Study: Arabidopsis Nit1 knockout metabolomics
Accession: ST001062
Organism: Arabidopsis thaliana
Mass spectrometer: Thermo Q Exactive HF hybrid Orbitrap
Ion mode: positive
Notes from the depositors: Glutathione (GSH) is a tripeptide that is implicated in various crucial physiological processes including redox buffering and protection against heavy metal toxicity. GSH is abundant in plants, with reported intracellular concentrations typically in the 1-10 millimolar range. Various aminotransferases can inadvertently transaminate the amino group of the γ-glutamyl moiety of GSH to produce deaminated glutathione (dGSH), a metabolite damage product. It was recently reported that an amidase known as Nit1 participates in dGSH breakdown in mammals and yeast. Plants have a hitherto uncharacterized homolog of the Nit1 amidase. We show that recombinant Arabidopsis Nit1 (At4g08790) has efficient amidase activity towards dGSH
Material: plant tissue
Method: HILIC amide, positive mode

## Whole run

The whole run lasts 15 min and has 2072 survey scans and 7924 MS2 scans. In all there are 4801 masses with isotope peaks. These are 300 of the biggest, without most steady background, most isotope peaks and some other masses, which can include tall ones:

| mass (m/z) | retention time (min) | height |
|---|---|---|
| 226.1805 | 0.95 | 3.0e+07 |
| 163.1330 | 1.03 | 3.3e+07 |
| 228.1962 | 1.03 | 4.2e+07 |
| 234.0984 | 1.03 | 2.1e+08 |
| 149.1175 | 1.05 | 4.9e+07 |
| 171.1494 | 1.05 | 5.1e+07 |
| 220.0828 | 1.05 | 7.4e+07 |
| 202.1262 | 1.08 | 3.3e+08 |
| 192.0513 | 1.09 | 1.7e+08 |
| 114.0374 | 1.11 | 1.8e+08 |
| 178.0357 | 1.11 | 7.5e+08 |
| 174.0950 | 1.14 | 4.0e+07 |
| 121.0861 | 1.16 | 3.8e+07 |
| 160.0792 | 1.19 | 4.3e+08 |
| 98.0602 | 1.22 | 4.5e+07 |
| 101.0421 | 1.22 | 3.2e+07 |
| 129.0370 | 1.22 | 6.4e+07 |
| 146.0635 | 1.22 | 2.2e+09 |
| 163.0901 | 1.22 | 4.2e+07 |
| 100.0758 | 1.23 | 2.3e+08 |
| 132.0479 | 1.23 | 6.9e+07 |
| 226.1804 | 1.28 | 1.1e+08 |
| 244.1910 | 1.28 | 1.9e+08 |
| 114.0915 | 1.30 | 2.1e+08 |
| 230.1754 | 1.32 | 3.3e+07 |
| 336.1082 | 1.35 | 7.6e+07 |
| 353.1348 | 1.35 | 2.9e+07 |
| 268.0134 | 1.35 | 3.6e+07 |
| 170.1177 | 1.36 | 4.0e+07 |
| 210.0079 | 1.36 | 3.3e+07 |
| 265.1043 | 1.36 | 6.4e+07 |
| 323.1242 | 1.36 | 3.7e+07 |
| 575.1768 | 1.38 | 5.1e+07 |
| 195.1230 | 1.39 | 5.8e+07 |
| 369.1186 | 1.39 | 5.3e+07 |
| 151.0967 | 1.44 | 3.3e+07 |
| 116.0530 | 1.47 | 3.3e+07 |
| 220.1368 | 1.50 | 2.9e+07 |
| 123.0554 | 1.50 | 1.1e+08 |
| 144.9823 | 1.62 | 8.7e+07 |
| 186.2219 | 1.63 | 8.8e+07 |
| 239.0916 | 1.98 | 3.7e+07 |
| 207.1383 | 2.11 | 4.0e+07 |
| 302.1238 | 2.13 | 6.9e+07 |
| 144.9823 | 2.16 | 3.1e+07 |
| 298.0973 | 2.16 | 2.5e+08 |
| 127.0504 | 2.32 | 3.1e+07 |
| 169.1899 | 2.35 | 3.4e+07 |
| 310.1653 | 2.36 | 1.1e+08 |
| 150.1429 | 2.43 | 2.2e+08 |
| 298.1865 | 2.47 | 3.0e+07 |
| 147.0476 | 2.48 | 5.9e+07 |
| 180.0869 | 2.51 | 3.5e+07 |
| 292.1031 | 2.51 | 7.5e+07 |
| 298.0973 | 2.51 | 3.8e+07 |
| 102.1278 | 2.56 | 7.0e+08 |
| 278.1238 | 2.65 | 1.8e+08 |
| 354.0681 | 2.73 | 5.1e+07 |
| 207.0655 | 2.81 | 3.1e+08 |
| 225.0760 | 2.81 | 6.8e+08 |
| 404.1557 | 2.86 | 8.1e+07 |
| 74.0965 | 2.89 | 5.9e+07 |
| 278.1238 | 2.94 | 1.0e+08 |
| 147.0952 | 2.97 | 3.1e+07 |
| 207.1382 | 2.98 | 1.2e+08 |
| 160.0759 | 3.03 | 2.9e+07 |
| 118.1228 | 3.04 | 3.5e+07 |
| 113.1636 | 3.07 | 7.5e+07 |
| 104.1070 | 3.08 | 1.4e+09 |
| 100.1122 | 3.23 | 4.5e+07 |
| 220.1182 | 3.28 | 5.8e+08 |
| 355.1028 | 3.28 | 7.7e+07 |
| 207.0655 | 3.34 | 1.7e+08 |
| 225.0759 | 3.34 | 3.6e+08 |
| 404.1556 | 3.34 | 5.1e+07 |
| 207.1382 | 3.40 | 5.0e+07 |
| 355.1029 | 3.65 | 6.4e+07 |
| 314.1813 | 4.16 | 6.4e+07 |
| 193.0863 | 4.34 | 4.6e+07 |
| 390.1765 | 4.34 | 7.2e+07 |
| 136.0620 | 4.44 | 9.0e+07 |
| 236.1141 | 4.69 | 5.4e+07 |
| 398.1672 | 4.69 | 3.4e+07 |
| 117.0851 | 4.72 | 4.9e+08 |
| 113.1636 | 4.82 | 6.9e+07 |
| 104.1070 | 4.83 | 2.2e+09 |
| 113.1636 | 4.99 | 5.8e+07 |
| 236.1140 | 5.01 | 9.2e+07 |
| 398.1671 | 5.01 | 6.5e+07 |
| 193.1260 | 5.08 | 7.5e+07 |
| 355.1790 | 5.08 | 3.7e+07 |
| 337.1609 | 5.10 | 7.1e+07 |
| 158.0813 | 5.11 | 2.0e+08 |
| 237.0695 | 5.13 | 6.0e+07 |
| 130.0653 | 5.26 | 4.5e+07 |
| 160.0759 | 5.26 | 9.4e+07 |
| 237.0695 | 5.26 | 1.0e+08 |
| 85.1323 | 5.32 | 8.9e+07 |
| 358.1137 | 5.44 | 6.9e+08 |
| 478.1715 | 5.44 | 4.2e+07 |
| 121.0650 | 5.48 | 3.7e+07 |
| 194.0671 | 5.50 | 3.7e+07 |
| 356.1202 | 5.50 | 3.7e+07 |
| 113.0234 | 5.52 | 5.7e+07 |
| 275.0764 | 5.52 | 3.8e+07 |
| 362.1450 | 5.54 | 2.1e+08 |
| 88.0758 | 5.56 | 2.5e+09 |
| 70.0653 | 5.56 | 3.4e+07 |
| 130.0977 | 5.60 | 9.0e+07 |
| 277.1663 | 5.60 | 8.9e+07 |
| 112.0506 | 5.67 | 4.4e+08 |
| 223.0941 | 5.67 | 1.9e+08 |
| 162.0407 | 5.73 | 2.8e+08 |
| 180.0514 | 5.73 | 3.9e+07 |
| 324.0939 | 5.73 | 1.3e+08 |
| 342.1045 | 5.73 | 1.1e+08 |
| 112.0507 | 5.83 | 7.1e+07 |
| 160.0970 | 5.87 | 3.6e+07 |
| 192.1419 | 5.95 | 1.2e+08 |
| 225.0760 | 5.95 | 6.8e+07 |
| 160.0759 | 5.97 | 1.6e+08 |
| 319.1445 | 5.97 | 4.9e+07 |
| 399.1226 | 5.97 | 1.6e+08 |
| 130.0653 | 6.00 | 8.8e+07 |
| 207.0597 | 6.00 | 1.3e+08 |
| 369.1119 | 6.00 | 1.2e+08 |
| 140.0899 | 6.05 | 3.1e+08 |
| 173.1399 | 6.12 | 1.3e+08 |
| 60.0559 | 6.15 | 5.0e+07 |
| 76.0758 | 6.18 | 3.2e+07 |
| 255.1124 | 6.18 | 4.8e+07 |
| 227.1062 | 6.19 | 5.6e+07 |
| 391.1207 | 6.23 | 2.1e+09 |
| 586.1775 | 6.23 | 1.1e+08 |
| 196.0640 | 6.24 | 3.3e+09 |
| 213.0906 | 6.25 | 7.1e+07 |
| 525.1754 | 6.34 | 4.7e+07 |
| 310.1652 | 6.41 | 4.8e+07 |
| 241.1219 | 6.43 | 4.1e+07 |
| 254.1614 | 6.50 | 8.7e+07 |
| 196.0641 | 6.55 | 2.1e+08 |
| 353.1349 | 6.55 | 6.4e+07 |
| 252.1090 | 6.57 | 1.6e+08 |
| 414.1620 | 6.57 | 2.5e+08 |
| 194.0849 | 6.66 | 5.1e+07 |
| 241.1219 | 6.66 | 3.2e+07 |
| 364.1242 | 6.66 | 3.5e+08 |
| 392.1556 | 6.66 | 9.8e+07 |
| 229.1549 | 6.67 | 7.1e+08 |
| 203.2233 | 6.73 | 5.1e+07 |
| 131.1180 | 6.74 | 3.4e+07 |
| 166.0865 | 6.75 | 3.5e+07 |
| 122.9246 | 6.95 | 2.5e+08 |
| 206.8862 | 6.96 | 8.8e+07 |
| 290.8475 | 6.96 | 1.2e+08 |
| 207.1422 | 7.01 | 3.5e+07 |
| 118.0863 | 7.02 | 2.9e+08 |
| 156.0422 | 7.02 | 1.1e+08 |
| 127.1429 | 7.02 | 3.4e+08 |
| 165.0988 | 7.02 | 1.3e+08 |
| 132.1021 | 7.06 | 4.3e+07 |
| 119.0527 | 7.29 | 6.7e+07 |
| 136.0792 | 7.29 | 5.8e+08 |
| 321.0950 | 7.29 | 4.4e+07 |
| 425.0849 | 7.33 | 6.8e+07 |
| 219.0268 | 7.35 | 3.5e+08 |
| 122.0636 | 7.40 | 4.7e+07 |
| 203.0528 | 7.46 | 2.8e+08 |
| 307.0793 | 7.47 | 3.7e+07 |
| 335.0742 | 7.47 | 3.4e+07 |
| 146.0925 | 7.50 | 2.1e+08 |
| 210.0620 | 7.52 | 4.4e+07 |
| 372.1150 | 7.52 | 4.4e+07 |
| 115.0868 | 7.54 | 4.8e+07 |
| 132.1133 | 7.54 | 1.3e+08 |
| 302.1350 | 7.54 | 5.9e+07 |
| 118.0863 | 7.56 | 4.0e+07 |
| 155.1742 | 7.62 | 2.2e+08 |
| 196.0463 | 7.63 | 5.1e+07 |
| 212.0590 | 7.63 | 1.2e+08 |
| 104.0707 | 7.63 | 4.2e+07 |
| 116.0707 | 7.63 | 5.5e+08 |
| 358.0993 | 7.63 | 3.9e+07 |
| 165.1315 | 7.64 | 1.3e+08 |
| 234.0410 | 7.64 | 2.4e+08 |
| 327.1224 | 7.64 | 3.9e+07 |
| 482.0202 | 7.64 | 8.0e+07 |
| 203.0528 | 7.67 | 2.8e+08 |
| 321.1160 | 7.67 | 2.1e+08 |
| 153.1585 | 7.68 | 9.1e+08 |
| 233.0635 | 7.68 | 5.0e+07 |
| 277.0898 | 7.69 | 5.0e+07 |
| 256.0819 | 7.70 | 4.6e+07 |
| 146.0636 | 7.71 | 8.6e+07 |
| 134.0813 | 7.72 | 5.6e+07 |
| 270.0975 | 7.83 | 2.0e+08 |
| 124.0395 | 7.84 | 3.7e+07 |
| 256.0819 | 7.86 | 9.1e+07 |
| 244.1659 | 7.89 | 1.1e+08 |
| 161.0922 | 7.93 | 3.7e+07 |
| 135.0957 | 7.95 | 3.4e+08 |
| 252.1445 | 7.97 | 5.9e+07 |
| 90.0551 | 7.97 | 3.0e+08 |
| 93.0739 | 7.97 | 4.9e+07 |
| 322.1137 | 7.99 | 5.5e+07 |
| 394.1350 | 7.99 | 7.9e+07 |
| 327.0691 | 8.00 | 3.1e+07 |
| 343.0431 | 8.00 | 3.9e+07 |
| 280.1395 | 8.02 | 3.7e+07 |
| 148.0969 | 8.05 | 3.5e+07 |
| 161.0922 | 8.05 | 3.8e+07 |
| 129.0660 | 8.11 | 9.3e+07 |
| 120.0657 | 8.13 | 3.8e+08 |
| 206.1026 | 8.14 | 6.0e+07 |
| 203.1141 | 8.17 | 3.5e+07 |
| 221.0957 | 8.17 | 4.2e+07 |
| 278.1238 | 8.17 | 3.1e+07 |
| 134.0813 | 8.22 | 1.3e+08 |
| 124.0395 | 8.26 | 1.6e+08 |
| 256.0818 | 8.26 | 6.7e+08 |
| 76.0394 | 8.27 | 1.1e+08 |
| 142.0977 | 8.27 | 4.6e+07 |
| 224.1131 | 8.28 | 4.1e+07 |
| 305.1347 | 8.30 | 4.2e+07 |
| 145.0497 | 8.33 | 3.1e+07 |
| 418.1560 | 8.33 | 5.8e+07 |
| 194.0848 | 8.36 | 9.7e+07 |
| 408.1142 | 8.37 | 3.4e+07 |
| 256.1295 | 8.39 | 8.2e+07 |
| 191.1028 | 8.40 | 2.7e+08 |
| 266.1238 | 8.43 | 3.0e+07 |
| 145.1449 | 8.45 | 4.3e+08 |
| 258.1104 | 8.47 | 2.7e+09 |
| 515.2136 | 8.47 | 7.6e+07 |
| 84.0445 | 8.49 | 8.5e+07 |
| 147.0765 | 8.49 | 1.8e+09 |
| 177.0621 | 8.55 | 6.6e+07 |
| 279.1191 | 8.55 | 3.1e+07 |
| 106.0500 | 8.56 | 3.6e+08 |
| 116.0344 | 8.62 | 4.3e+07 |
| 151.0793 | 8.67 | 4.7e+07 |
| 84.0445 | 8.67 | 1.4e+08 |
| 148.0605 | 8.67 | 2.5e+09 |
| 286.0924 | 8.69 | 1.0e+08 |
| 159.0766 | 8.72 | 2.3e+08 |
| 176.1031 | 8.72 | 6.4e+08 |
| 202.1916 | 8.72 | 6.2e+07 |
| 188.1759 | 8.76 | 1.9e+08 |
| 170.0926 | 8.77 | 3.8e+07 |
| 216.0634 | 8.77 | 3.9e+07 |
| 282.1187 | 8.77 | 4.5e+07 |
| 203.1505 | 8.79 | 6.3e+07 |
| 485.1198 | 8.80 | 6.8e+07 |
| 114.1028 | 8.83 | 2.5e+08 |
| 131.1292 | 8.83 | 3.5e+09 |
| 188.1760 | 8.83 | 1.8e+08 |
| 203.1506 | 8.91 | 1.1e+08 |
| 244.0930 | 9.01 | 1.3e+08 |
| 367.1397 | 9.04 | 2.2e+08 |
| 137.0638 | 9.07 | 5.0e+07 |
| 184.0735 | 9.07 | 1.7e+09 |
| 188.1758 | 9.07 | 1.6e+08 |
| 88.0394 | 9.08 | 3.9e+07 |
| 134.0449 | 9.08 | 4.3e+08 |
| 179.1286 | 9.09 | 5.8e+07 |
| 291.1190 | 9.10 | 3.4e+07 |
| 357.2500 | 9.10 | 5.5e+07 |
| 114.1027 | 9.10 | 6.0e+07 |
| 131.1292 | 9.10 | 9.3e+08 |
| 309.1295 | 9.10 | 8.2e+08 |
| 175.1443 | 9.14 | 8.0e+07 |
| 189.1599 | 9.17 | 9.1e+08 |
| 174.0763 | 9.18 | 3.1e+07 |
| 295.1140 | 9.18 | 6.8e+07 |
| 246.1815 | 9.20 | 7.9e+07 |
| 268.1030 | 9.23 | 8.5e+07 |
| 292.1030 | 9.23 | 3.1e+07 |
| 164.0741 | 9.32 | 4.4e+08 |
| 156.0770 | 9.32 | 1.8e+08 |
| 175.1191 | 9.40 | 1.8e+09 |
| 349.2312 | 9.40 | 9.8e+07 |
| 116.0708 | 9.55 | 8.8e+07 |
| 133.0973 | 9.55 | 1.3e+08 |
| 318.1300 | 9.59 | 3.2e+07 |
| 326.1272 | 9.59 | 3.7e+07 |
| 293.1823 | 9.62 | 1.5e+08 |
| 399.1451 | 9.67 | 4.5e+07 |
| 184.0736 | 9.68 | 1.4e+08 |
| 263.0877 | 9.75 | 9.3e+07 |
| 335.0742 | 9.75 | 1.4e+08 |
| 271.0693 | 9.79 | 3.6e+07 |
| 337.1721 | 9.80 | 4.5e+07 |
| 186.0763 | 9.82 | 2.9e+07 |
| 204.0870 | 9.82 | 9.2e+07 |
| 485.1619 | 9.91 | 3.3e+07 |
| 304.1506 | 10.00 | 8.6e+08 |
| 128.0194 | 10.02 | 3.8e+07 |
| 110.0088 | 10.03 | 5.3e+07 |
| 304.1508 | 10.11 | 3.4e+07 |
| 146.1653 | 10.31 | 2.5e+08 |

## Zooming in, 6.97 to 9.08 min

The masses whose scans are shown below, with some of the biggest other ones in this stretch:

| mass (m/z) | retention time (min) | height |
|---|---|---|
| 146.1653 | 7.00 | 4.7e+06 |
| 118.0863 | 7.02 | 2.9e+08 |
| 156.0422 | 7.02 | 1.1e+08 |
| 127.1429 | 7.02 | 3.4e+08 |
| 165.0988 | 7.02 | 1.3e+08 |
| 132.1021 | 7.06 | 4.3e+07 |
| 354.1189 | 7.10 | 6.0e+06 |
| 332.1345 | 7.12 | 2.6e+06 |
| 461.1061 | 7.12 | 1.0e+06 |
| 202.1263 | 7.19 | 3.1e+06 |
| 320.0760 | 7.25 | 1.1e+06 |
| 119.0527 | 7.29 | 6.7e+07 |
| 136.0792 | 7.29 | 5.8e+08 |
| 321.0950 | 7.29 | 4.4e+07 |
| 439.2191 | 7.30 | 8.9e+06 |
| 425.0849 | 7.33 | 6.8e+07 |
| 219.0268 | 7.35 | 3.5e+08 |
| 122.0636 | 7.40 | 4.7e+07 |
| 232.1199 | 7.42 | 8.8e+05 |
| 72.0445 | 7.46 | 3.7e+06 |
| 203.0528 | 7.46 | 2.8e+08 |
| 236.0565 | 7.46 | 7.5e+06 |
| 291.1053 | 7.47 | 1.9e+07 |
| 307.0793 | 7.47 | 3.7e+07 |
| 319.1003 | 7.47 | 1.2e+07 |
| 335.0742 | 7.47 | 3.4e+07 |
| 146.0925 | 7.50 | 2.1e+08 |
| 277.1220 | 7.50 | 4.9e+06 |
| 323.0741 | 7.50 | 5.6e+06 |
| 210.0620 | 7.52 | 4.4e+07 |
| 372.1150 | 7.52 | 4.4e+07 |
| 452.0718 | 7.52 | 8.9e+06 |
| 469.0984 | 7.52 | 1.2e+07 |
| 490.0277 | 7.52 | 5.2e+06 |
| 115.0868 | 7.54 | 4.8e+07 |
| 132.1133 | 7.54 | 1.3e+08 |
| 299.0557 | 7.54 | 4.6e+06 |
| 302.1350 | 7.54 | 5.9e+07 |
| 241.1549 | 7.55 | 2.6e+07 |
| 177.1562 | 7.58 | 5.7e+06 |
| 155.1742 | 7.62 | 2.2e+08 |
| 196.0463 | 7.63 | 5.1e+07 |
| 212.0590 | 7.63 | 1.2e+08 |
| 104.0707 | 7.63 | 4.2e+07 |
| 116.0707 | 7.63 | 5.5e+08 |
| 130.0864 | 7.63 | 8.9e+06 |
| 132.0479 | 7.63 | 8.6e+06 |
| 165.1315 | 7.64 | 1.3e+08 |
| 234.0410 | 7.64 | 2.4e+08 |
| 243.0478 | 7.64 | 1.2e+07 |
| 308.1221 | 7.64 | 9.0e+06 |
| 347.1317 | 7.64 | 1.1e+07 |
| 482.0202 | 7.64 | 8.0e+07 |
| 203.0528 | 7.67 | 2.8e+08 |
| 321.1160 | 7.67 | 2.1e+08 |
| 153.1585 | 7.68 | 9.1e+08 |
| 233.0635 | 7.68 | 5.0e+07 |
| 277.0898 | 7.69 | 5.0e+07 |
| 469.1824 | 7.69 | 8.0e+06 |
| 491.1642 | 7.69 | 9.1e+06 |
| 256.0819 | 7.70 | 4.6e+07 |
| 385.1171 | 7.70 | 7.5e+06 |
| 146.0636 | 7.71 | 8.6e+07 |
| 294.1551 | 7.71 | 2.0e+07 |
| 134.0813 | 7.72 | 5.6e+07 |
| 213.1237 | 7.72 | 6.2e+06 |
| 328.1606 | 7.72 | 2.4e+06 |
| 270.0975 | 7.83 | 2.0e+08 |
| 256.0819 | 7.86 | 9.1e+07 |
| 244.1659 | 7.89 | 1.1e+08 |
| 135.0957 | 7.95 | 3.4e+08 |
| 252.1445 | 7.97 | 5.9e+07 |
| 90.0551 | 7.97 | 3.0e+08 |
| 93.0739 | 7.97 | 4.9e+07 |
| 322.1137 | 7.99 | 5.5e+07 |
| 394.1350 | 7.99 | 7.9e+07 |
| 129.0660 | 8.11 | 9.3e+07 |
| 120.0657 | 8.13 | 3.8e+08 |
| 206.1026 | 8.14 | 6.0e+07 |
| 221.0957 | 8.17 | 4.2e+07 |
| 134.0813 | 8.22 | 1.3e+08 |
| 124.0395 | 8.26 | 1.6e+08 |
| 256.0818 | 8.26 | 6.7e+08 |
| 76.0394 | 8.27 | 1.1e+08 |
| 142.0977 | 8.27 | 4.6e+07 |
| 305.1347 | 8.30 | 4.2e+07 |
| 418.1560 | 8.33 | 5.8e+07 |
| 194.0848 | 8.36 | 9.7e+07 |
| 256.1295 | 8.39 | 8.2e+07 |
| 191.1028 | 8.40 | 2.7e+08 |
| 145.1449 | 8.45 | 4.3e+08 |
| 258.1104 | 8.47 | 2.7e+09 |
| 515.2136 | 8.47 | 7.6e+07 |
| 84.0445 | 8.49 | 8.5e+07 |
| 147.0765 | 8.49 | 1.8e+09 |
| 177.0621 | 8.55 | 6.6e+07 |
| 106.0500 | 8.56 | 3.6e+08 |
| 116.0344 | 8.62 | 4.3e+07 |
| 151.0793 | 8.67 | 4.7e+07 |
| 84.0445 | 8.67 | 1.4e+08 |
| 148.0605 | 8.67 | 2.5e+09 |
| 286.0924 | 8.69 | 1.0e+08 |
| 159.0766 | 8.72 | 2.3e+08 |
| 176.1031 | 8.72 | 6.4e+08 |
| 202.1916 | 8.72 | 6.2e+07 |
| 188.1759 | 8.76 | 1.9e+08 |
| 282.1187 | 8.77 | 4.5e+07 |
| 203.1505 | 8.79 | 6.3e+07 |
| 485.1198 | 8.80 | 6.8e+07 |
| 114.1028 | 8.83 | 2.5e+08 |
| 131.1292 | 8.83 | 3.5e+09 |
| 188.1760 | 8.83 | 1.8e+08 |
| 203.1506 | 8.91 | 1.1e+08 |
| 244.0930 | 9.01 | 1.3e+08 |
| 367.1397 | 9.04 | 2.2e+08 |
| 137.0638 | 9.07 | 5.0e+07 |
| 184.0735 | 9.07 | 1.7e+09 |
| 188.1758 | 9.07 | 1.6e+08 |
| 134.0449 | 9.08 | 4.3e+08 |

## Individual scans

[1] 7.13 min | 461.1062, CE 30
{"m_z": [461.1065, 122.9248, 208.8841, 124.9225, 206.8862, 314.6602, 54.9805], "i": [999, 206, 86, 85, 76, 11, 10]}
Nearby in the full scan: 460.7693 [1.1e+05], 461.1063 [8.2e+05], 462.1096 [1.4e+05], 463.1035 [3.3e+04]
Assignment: Ion formula C17H26KO12+; adduct and structure open. This ion alone may not settle the call.

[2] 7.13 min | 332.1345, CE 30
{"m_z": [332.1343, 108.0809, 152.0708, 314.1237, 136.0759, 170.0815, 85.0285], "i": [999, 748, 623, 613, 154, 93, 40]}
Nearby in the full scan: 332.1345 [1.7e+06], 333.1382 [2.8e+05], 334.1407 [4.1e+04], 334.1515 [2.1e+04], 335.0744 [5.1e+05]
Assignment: Assigned ions: 314.1237 C14H20NO7+, 152.0708 C8H10NO2+, 108.0809 C7H10N+. Tentatively Pyridoxine + O-Hex, Cc1ncc(COC2OC(CO)C(O)C(O)C2O)c(CO)c1O or a related isomer (C14H21NO8, [M+H]+).
Chance of each structure for C14H21NO8 [M+H]+:
  Pyridoxine + O-Hex, Cc1ncc(COC2OC(CO)C(O)C(O)C2O)c(CO)c1O, p=0.24
  Cc1ncc(COCC2OC(O)C(O)C(O)C2O)c(CO)c1O, p=0.06
  Cc1ncc(COC2(CO)OC(CO)C(O)C2O)c(CO)c1O, p=0.04
  none of these, p=0.66

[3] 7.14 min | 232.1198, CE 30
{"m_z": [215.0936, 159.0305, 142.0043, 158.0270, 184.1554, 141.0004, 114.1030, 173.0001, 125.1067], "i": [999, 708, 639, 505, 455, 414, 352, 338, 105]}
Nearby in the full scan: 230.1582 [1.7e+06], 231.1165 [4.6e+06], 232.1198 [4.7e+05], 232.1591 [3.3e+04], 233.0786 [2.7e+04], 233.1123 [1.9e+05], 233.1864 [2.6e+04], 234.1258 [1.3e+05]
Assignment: Mass differences fit NH3 to 215.0936. By mass alone: 114.1030 C5H12N3+.

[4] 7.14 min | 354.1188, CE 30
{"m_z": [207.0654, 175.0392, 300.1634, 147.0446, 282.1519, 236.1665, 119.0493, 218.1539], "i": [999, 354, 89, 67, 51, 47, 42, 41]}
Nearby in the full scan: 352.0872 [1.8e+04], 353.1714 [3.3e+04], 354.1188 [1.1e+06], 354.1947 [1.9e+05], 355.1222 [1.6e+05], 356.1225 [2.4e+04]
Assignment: Assigned product ions: 207.0654 C11H11O4+, 175.0392 C10H7O3+, 147.0446 C9H7O2+, 119.0493 C8H7O+. Ion formula C16H20NO8+; adduct and structure open.

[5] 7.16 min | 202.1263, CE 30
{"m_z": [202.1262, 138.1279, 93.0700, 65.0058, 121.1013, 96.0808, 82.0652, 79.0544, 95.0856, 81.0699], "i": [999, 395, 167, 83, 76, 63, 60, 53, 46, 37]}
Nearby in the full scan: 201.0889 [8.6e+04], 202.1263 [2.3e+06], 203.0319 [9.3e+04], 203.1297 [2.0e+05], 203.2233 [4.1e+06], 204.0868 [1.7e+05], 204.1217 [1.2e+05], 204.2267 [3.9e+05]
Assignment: Neutral formula C10H19NOS ([M+H]+); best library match 9-methanesulfinylnonanenitrile, SMILES CS(=O)CCCCCCCCC#N. Stereochemistry is not determined.

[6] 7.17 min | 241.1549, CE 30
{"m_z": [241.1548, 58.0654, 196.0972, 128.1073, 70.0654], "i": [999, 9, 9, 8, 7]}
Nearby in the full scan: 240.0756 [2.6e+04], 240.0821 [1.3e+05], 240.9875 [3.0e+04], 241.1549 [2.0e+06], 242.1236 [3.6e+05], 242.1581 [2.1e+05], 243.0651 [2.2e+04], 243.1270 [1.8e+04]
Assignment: Peaks explained: 196.0972 C10H14NO3+, 128.1073 C7H14NO+, 70.0654 C4H8N+, 58.0654 C3H8N+. Ion formula C12H21N2O3+; adduct and structure open.

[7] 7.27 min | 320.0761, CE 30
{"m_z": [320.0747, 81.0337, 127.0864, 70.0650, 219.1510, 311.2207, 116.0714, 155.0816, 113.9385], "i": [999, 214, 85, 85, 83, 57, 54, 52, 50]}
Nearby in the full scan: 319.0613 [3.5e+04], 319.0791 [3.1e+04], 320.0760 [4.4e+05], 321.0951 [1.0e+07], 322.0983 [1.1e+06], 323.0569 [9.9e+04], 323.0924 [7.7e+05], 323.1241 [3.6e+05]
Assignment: Ranked ion formulas (unconfirmed): C10H15ClN5O5+, score 0.16. By mass alone: 155.0816 C7H11N2O2+, 127.0864 C6H11N2O+, 81.0337 C5H5O+, 70.0650 C4H8N+.

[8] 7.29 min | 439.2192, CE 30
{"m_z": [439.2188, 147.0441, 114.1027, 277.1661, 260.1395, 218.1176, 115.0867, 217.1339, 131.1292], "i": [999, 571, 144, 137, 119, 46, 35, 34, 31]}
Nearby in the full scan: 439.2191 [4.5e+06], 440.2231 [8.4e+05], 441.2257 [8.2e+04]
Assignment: Fragment formulas: 277.1661 C14H21N4O2+, 260.1395 C14H18N3O2+, 218.1176 C13H16NO2+, 147.0441 C9H7O2+, 115.0867 C5H11N2O+, 114.1027 C5H12N3+. Ion C20H31N4O7+, likely [M+H]+ of C20H30N4O7; structure open.
Chance of each structure for C20H30N4O7 [M+H]+:
  N=C(N)NCCCCNC(=O)C=Cc1ccc(OC2OC(CO)C(O)C(O)C2O)cc1 (in silico), p=0.21
  none of these, p=0.79

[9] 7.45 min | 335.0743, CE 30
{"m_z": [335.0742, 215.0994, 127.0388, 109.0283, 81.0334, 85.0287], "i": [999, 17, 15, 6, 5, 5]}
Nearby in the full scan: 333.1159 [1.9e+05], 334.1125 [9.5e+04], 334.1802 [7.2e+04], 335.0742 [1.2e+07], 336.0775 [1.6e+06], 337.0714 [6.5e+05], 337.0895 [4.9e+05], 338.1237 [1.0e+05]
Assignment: Ion C11H20KO9+, likely [M+K]+ of C11H20O9; structure open. This ion alone may not settle the call.

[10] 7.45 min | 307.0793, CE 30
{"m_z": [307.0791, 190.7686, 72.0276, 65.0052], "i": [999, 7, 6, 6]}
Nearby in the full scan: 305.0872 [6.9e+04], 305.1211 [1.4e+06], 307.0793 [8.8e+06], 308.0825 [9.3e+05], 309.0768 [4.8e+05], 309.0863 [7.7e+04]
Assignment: Best ion formula, uncertain: C10H20KO8+. This ion alone may not settle the call.

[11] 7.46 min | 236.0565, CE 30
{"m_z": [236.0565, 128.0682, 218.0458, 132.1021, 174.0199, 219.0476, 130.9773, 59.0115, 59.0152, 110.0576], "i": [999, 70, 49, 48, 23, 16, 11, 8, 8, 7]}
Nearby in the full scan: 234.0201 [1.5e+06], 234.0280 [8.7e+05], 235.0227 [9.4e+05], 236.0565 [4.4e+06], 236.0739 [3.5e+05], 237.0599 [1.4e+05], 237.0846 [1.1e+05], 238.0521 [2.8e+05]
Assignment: Assigned ions: 218.0458 C6H13NNaO4S+, 174.0199 C4H9NNaO3S+, 132.1021 C6H14NO2+, 130.9773 C2H4NaO3S+, 128.0682 C4H11NNaO2+, 110.0576 C4H9NNaO+. [M+Na]+ of C6H15NO5S; best candidate, uncertain: O=S(=O)(O)CCN(CCO)CCO.
Chance of each structure for C6H15NO5S [M+Na]+:
  O=S(=O)(O)CCN(CCO)CCO, p=0.64
  none of these, p=0.36

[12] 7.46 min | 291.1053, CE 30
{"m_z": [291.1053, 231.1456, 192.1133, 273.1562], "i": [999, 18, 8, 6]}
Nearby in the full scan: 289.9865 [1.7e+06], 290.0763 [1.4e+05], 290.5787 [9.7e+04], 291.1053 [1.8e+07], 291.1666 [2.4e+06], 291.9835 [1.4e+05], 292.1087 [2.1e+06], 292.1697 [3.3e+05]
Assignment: Ion formula C10H20NaO8+; adduct and structure open. This ion alone may not settle the call.

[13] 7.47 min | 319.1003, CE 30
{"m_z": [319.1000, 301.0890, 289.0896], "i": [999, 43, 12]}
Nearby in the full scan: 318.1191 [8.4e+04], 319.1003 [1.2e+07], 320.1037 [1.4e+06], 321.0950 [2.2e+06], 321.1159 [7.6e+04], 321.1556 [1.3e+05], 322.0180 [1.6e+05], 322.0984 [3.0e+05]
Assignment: Appears at about the same time as scan 9, and together they fit one molecule, C11H20O9, as [M+K]+ there and [M+Na]+ here. That would make the ion C11H20NaO9+.

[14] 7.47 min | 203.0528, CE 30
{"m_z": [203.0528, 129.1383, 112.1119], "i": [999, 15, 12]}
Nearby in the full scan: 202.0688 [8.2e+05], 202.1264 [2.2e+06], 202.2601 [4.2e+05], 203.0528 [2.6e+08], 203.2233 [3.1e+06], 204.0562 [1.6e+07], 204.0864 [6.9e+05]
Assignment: Best ion formula, uncertain: C6H12NaO6+. A better scan would help confirm this.

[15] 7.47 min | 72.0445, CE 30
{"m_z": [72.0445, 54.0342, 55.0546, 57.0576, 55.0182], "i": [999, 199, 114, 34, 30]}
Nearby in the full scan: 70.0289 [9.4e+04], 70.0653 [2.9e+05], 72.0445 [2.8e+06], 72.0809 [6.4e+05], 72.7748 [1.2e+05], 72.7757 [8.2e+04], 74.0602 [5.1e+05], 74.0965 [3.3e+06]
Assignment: Assigned product ions: 55.0182 C3H3O+, 54.0342 C3H4N+. Ion C3H6NO+, likely [M+H]+ of C3H5NO; structure open.
Chance of each structure for C3H5NO [M+H]+:
  1-iminopropan-2-one, CC(=O)C=N, p=0.10
  2-iminopropanal, CC(=N)C=O, p=0.07
  3-hydroxypropanonitrile, N#CCCO, p=0.06
  3-methyloxiran-2-imine, CC1OC1=N, p=0.05
  none of these, p=0.72

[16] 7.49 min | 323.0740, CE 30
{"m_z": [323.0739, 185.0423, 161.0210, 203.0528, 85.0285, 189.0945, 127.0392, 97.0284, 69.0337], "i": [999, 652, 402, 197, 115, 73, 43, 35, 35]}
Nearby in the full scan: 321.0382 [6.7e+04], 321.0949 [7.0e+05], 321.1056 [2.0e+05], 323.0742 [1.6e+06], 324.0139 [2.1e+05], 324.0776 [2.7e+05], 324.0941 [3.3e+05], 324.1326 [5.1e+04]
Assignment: Tentatively Benzoic acid + 1O, O-Hex, O=C(O)c1ccccc1OC1OC(CO)C(O)C(O)C1O or a related isomer (C13H16O8, [M+Na]+).
Chance of each structure for C13H16O8 [M+Na]+:
  Benzoic acid + 1O, O-Hex, O=C(O)c1ccccc1OC1OC(CO)C(O)C(O)C1O, p=0.13
  glucosyl salicylate, O=C(OC1OC(CO)C(O)C(O)C1O)c1ccccc1O, p=0.06
  none of these, p=0.81

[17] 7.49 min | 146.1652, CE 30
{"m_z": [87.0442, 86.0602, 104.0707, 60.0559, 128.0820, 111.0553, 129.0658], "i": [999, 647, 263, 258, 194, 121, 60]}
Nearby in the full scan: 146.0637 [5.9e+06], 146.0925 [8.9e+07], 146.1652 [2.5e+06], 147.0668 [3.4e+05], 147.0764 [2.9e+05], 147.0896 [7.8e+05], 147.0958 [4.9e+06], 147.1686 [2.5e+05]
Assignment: Ion formula C7H20N3+; adduct and structure open. Some main peaks are unassigned, so the spectrum may be mixed. The spectrum may be mixed.

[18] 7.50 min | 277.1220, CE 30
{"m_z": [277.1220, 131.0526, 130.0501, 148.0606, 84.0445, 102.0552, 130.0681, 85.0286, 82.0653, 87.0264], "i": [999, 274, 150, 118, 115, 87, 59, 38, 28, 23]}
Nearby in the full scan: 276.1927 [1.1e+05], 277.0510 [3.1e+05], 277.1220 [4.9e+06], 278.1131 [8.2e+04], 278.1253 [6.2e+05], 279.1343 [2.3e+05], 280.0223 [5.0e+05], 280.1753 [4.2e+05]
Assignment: Fragments: 131.0526 C6H11OS+, 130.0501 C5H8NO3+. Ion C11H21N2O4S+, likely [M+H]+ of C11H20N2O4S; structure open.

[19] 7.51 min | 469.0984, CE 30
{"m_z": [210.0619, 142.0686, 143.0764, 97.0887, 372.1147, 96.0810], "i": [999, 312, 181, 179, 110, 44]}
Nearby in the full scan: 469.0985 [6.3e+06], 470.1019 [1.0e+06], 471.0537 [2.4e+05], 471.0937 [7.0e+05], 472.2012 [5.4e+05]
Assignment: Peaks explained: 372.1147 C13H26NO7S2+, 142.0686 C7H12NS+, 96.0810 C6H10N+. Likely (Methylsulfinyl)pentyl glucosinolate, C[S+]([O-])CCCCCC(=NOS(=O)(=O)O)SC1OC(CO)C(O)C(O)C1O (C13H25NO10S3, [M+NH4]+).
Chance of each structure for C13H25NO10S3 [M+NH4]+:
  (Methylsulfinyl)pentyl glucosinolate, C[S+]([O-])CCCCCC(=NOS(=O)(=O)O)SC1OC(CO)C(O)C(O)C1O, p=0.79
  none of these, p=0.21

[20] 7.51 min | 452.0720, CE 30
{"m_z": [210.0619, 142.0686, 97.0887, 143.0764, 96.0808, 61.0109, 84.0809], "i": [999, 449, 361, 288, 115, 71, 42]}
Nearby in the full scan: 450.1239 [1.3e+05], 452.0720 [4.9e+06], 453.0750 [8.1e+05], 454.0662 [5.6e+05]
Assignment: Appears at about the same time as scan 19, and the two masses fit one molecule, C13H25NO10S3, as [M+NH4]+ there and [M+H]+ here. Peaks explained: 142.0686 C7H12NS+, 96.0808 C6H10N+, 61.0109 C2H5S+. Likely (Methylsulfinyl)pentyl glucosinolate, C[S+]([O-])CCCCCC(=NOS(=O)(=O)O)SC1OC(CO)C(O)C(O)C1O (C13H25NO10S3, [M+H]+). Likely class: Organooxygen compounds.
Chance of each structure for C13H25NO10S3 [M+H]+:
  (Methylsulfinyl)pentyl glucosinolate, C[S+]([O-])CCCCCC(=NOS(=O)(=O)O)SC1OC(CO)C(O)C(O)C1O, p=0.87
  none of these, p=0.13

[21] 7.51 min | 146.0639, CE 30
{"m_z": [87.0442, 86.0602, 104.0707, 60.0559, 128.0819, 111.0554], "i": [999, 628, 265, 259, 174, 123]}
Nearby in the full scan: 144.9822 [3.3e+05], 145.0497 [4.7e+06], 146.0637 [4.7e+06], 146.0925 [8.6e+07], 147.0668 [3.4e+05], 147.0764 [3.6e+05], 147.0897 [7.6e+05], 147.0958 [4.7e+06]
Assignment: Best ion formula, uncertain: C6H12NOS+. A better scan would help confirm this. The spectrum may be mixed.

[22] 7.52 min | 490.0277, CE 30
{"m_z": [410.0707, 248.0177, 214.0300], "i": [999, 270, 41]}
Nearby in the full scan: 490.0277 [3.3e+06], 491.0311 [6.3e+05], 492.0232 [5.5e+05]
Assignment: Elutes with scan 19, and the two masses fit one molecule, C13H25NO10S3, as [M+NH4]+ there and [M+K]+ here. The ion is then C13H25KNO10S3+.

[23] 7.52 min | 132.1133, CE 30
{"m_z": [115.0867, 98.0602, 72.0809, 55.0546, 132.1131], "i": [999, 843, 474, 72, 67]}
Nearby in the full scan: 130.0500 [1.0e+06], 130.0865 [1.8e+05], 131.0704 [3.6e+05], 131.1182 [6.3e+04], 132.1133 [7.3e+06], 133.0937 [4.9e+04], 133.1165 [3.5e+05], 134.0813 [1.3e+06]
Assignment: Fragments: 115.0867 C5H11N2O+, 72.0809 C4H10N+, 55.0546 C4H7+. [M+H]+ of C5H13N3O; best candidate, uncertain: N-carbamoylputrescine, NCCCCNC(N)=O.
Chance of each structure for C5H13N3O [M+H]+:
  N-carbamoylputrescine, NCCCCNC(N)=O, p=0.69
  none of these, p=0.31

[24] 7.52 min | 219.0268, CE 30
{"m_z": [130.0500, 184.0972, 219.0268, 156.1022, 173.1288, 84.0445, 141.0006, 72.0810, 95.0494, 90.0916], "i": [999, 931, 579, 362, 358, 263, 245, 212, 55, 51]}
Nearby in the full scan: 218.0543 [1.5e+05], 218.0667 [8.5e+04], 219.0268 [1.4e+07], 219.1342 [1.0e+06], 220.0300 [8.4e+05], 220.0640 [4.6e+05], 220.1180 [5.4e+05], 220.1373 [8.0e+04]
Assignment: By mass alone: 130.0500 C5H8NO3+, 95.0494 C6H7O+, 84.0445 C4H6NO+.

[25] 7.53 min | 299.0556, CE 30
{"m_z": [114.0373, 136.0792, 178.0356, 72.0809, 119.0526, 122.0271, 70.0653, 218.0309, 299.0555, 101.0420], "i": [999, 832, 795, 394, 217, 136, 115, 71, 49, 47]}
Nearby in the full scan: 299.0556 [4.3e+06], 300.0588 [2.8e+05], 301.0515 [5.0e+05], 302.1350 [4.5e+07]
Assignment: Fragments: 136.0792 C5H14NOS+, 114.0373 C5H8NS+. [M+H]+ of C9H18N2O3S3; best candidate, uncertain: Sulforaphane-cysteine, C[S+]([O-])CCCCNC(=S)SCC(N)C(=O)O.
Chance of each structure for C9H18N2O3S3 [M+H]+:
  Sulforaphane-cysteine, C[S+]([O-])CCCCNC(=S)SCC(N)C(=O)O, p=0.53
  none of these, p=0.47

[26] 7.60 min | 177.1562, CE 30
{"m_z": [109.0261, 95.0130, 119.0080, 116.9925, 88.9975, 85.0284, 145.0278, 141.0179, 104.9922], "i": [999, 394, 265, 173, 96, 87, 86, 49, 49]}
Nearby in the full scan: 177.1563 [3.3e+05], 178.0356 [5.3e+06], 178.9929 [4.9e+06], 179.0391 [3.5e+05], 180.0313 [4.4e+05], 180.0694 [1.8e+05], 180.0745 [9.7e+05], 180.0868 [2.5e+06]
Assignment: No annotation.

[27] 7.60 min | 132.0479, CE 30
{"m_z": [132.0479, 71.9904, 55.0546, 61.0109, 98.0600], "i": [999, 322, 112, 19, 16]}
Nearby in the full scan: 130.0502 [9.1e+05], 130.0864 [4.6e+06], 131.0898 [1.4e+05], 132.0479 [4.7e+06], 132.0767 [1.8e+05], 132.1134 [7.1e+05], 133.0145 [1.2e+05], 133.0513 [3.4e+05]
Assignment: Assigned ions: 98.0600 C5H8NO+, 71.9904 C2H2NS+, 61.0109 C2H5S+, 55.0546 C4H7+. Ion formula C5H10NOS+; adduct and structure open. Likely class: Isothiocyanates. Possibly formed in the source.

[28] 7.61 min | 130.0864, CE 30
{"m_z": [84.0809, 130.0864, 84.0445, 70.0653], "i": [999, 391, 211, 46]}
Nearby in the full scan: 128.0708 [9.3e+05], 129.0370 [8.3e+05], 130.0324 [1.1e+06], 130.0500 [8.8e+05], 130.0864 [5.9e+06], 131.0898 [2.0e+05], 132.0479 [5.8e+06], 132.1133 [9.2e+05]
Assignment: Fragments: 84.0809 C5H10N+, 84.0445 C4H6NO+, 70.0653 C4H8N+. Ion C6H12NO2+, likely [M+H]+ of C6H11NO2; structure open. Likely class: Carboxylic acids and derivatives.
Chance of each structure for C6H11NO2 [M+H]+:
  Pipecolic acid, O=C(O)C1CCCCN1, p=0.35
  none of these, p=0.65

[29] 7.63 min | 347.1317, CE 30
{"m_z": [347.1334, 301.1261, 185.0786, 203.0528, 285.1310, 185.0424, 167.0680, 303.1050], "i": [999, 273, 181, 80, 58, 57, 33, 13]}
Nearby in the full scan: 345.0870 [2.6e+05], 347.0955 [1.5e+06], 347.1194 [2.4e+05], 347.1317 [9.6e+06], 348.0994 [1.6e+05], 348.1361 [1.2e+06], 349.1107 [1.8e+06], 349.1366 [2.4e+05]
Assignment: Assigned product ions: 301.1261 C12H22NaO7+, 285.1310 C12H22NaO6+, 203.0528 C6H12NaO6+, 185.0786 C7H14NaO4+. Ion C13H24NaO9+, likely [M+Na]+ of C13H24O9; structure open.
Chance of each structure for C13H24O9 [M+Na]+:
  O=C(O)C(O)CCCCCOC1OC(CO)C(O)C(O)C1O (in silico), p=0.11
  none of these, p=0.89

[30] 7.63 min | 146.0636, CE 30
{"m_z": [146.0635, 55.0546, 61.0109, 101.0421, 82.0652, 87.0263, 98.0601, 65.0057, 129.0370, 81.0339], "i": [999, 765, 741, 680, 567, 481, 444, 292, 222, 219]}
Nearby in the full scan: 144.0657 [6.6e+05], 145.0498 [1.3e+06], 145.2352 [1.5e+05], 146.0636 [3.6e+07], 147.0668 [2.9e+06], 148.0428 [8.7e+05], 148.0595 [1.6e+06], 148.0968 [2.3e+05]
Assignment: Assigned product ions: 101.0421 C5H9S+, 82.0652 C5H8N+, 61.0109 C2H5S+, 55.0546 C4H7+. Ion formula C6H12NOS+; adduct and structure open.

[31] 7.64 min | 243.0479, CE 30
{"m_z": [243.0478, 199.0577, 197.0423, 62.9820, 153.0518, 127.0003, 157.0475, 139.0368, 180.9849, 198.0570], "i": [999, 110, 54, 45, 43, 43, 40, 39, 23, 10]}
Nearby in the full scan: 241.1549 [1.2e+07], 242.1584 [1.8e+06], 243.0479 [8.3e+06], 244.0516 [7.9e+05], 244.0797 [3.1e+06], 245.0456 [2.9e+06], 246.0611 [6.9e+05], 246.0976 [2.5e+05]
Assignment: Assigned ions: 199.0577 C7H12NaO5+, 197.0423 C7H10NaO5+, 153.0518 C6H10NaO3+. Ion C8H12NaO7+, likely [M+Na]+ of C8H12O7; structure open.

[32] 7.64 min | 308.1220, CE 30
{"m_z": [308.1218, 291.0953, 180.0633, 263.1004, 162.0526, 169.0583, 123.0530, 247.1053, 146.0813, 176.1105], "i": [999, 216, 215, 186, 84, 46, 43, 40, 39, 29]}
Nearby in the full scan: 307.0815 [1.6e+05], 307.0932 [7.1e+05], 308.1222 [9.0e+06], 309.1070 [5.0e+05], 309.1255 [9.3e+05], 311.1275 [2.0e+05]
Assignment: Assigned ions: 291.0953 C12H16N2NaO5+, 180.0633 C7H11NNaO3+. Ion C12H19N3NaO5+, likely [M+Na]+ of C12H19N3O5; structure open.
Chance of each structure for C12H19N3O5 [M+Na]+:
  CC(=O)N1CCCC1C(=O)NC(CCC(N)=O)C(=O)O (in silico), p=0.20
  none of these, p=0.80

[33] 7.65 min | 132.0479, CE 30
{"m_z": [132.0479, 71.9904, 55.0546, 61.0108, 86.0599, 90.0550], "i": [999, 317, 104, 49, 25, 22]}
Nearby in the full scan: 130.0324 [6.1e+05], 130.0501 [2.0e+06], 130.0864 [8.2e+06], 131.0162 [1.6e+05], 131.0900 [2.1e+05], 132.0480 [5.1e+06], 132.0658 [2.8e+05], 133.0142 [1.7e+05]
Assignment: Assigned product ions: 71.9904 C2H2NS+, 61.0108 C2H5S+, 55.0546 C4H7+. Ion formula C5H10NOS+; adduct and structure open. Possibly formed in the source.

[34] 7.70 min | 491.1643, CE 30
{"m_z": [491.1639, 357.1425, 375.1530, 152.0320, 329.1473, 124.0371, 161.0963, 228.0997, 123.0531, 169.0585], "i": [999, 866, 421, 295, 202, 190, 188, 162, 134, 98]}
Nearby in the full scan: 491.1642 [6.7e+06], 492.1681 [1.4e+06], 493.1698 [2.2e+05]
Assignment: Fragments: 375.1530 C17H24N2NaO6+, 357.1425 C17H22N2NaO5+. Ion C21H28N2NaO10+, likely [M+Na]+ of C21H28N2O10; structure open.

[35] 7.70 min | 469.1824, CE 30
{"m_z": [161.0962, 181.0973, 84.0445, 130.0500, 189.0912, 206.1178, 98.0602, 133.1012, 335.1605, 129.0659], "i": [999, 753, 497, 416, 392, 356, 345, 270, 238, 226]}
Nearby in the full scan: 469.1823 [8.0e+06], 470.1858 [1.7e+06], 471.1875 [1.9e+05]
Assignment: Elutes with scan 34, and the two masses fit one molecule, C21H28N2O10, as [M+Na]+ there and [M+H]+ here. So this ion is probably C21H29N2O10+.

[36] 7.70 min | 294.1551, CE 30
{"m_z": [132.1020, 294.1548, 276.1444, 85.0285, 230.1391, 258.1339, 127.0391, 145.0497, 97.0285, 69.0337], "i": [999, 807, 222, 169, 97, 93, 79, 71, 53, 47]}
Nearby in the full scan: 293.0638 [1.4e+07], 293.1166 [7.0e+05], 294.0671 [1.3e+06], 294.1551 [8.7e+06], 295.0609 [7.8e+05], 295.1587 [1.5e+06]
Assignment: Assigned product ions: 276.1444 C12H22NO6+, 230.1391 C11H20NO4+, 132.1020 C6H14NO2+, 85.0285 C4H5O2+. Ion C12H24NO7+, likely [M+H]+ of C12H23NO7; structure open.

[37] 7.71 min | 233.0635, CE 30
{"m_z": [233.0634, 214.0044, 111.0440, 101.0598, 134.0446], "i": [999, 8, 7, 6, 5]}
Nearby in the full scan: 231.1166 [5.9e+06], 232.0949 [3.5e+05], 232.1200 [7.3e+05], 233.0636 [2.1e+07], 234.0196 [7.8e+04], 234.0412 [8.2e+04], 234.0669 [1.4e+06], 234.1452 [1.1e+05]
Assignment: Ion formula C7H14NaO7+; adduct and structure open. This ion alone may not settle the call.

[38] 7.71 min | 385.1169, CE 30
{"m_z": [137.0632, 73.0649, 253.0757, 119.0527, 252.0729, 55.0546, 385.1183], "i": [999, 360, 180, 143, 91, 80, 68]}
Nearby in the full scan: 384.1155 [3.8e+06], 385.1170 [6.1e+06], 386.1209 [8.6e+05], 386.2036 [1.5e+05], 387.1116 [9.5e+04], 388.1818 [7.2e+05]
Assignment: Ion formula C14H25O10S+; adduct and structure open. This ion alone may not settle the call.

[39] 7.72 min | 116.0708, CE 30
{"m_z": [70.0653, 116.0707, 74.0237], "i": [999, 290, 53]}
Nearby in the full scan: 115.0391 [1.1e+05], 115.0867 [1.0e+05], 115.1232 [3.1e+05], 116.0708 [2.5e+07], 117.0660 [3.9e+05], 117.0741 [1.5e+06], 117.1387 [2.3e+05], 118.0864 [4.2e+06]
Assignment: Fragments: 74.0237 C2H4NO2+, 70.0653 C4H8N+. Ion formula C5H10NO2+; adduct and structure open. Possibly formed in the source.

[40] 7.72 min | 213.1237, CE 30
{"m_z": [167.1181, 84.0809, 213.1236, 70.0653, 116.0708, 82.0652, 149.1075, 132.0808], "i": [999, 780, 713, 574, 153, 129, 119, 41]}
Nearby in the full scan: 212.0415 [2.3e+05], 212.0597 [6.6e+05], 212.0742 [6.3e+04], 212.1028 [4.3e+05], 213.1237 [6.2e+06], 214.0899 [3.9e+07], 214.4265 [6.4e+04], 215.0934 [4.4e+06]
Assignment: Peaks explained: 167.1181 C9H15N2O+, 116.0708 C5H10NO2+, 84.0809 C5H10N+, 70.0653 C4H8N+. Ion formula C10H17N2O3+; adduct and structure open.

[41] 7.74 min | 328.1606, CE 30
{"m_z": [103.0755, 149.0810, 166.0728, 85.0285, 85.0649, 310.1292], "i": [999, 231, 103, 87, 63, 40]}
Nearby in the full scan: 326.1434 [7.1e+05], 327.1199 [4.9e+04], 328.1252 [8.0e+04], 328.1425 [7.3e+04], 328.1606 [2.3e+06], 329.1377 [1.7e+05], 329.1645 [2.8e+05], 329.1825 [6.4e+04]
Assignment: Assigned product ions: 149.0810 C6H13O4+, 103.0755 C5H11O2+, 85.0285 C4H5O2+. Ion C12H26NO9+, likely [M+NH4]+ of C12H22O9; structure open.

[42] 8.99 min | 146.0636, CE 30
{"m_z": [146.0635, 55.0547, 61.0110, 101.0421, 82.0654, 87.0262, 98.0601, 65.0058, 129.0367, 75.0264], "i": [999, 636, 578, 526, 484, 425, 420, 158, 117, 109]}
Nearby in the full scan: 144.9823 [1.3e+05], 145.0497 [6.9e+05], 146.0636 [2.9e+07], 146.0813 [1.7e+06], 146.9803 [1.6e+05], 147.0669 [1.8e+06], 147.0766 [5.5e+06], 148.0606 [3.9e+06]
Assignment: Fragments: 101.0421 C5H9S+, 98.0601 C5H8NO+, 87.0262 C4H7S+, 82.0654 C5H8N+, 61.0110 C2H5S+, 55.0547 C4H7+. Ion formula C6H12NOS+; adduct and structure open. Likely class: Sulfoxides.

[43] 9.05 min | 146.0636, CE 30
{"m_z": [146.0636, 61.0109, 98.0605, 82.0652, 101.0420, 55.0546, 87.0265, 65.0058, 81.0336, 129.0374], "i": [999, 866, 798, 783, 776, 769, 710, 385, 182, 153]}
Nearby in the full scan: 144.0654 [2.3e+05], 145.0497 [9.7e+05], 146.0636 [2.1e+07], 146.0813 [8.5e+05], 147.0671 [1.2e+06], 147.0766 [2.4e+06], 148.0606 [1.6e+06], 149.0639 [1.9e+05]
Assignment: Assigned product ions: 98.0605 C5H8NO+, 82.0652 C5H8N+, 61.0109 C2H5S+. Ion formula C6H12NOS+; adduct and structure open.

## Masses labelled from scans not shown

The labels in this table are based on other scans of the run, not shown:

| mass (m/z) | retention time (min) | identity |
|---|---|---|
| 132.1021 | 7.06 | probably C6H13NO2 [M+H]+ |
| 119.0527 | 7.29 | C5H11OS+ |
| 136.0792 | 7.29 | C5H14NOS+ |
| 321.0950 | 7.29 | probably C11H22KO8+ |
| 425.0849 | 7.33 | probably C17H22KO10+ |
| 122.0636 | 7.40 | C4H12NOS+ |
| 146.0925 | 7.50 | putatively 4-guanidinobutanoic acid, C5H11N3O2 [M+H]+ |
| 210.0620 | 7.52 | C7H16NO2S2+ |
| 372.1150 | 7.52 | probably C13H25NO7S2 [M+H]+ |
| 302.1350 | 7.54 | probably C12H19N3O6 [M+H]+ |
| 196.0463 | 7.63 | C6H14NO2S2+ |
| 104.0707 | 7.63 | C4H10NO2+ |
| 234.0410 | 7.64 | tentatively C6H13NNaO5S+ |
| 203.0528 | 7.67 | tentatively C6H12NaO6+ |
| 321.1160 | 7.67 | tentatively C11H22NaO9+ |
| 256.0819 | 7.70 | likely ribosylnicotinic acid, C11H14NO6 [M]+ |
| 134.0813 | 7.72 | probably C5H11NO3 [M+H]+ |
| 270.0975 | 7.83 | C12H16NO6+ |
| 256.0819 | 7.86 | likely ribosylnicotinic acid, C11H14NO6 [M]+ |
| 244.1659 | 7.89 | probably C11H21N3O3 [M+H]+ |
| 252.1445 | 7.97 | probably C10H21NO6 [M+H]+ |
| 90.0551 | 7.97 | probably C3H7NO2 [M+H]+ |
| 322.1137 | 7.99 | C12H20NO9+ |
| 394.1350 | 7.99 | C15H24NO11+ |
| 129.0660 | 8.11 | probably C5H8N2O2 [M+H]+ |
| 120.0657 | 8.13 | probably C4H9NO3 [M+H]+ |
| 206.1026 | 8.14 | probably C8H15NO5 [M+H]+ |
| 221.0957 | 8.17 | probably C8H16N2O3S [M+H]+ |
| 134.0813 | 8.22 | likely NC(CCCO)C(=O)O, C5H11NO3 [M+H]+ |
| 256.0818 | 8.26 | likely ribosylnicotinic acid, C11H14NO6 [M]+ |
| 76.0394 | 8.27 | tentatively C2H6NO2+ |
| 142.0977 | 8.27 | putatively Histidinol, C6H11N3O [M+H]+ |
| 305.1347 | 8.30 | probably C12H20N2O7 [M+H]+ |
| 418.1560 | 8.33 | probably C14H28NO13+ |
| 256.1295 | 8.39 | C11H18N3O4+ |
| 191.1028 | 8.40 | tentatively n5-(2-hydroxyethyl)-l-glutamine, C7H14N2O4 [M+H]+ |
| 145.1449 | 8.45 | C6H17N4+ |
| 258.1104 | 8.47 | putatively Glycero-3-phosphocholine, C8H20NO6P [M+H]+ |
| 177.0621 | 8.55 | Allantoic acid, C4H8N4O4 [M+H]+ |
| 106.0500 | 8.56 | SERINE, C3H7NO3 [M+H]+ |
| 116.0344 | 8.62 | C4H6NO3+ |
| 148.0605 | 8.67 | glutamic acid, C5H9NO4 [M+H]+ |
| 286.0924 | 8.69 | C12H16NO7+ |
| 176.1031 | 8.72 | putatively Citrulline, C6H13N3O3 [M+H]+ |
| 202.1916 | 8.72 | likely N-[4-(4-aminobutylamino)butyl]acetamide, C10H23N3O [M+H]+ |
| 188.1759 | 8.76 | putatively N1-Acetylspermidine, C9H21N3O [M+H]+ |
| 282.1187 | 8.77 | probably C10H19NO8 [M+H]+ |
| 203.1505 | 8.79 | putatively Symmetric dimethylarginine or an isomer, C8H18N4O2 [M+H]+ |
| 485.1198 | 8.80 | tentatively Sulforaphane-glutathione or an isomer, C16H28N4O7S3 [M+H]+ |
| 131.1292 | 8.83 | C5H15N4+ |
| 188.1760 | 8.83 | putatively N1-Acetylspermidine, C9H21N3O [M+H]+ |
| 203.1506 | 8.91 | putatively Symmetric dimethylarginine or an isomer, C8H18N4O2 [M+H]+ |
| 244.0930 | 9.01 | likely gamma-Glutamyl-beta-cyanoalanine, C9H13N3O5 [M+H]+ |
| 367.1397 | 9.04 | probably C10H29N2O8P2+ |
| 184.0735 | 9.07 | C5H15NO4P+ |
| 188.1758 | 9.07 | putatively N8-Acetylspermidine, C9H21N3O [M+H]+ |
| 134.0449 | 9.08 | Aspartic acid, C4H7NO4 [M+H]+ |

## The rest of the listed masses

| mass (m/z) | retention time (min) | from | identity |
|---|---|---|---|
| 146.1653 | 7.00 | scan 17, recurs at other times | probably C7H20N3+ (the spectrum may be mixed) (perhaps background, or a peak's tail) |
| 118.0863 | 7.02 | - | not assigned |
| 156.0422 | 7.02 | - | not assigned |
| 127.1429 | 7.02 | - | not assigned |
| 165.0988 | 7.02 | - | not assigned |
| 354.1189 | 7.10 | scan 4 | C16H20NO8+ |
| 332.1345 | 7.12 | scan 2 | tentatively Pyridoxine + O-Hex or an isomer, C14H21NO8 [M+H]+ |
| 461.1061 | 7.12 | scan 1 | probably C17H26KO12+ |
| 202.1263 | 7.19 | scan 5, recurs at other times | putatively 9-methanesulfinylnonanenitrile, C10H19NOS [M+H]+ (perhaps background, or a peak's tail) |
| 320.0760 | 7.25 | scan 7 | not assigned |
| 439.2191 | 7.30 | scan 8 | probably C20H30N4O7 [M+H]+ |
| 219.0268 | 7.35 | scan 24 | not assigned |
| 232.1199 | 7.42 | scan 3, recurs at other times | not assigned (perhaps background, or a peak's tail) |
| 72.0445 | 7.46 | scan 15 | probably C3H5NO [M+H]+ |
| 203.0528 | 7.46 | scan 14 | tentatively C6H12NaO6+ |
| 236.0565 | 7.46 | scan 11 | tentatively O=S(=O)(O)CCN(CCO)CCO, C6H15NO5S [M+Na]+ |
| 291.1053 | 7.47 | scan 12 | probably C10H20NaO8+ |
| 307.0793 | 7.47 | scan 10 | tentatively C10H20KO8+ |
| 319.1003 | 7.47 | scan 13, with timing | probably [M+Na]+ of the molecule that gives 335.0742 (C11H20O9) |
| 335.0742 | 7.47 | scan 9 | probably C11H20O9 [M+K]+ |
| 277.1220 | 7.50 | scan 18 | probably C11H20N2O4S [M+H]+ |
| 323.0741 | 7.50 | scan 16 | tentatively Benzoic acid + 1O, O-Hex or an isomer, C13H16O8 [M+Na]+ |
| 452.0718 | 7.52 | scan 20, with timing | probably [M+H]+ of the molecule that gives 469.0984 (likely (Methylsulfinyl)pentyl glucosinolate) |
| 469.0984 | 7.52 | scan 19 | likely (Methylsulfinyl)pentyl glucosinolate, C13H25NO10S3 [M+NH4]+ |
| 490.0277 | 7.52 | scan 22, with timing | probably [M+K]+ of the molecule that gives 469.0984 (likely (Methylsulfinyl)pentyl glucosinolate) |
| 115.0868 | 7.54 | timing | probably [M+H-NH3]+ of the molecule that gives 132.1133 (tentatively N-carbamoylputrescine) |
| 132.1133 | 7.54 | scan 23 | tentatively N-carbamoylputrescine, C5H13N3O [M+H]+ |
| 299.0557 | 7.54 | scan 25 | tentatively Sulforaphane-cysteine, C9H18N2O3S3 [M+H]+ |
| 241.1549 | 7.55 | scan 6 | C12H21N2O3+ |
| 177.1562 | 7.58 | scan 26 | not assigned |
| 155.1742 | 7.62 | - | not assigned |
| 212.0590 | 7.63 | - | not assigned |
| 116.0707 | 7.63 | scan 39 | C5H10NO2+ |
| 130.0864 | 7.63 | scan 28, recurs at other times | probably C6H11NO2 [M+H]+ (perhaps background, or a peak's tail) |
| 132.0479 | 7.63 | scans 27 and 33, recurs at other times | C5H10NOS+ (perhaps background, or a peak's tail) |
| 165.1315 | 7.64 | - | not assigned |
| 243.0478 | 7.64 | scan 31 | probably C8H12O7 [M+Na]+ |
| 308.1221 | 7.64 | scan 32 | probably C12H19N3O5 [M+Na]+ |
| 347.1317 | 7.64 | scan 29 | probably C13H24O9 [M+Na]+ |
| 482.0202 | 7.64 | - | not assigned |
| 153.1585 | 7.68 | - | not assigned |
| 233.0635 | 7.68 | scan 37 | probably C7H14NaO7+ |
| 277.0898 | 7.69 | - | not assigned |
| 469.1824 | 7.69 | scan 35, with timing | probably [M+H]+ of the molecule that gives 491.1642 (C21H28N2O10) |
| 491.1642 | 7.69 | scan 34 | probably C21H28N2O10 [M+Na]+ |
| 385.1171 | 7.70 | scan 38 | probably C14H25O10S+ |
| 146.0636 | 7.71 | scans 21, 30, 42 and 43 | tentatively C6H12NOS+ (the spectrum may be mixed) |
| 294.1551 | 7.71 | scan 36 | probably C12H23NO7 [M+H]+ |
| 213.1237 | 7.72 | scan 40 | C10H17N2O3+ |
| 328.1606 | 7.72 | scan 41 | probably C12H22O9 [M+NH4]+ |
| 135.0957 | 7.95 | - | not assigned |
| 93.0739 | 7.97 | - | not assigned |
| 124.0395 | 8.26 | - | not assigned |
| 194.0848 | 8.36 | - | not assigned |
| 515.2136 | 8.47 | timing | probably [2M+H]+ of the molecule that gives 258.1104 (putatively Glycero-3-phosphocholine) |
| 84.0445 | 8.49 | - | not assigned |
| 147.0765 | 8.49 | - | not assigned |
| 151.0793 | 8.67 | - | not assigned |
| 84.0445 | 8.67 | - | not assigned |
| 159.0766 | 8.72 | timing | probably [M+H-NH3]+ of the molecule that gives 176.1031 (putatively Citrulline) |
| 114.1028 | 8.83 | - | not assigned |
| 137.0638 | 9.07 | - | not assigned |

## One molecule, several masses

- At 7.47 min, 2 masses probably come from one molecule, C11H20O9: 335.0742 [M+K]+ and 319.1003 [M+Na]+.
- At 7.52 min, 3 masses probably come from one molecule, likely (Methylsulfinyl)pentyl glucosinolate (C13H25NO10S3): 469.0984 [M+NH4]+, 452.0718 [M+H]+ and 490.0277 [M+K]+.
- At 7.54 min, 2 masses probably come from one molecule, tentatively N-carbamoylputrescine (C5H13N3O): 132.1133 [M+H]+ and 115.0868 [M+H-NH3]+.
- At 7.69 min, 2 masses probably come from one molecule, C21H28N2O10: 491.1642 [M+Na]+ and 469.1824 [M+H]+.
- At 8.47 min, 2 masses probably come from one molecule, putatively Glycero-3-phosphocholine (C8H20NO6P): 258.1104 [M+H]+ and 515.2136 [2M+H]+.
- At 8.72 min, 2 masses probably come from one molecule, putatively Citrulline (C6H13N3O3): 176.1031 [M+H]+ and 159.0766 [M+H-NH3]+.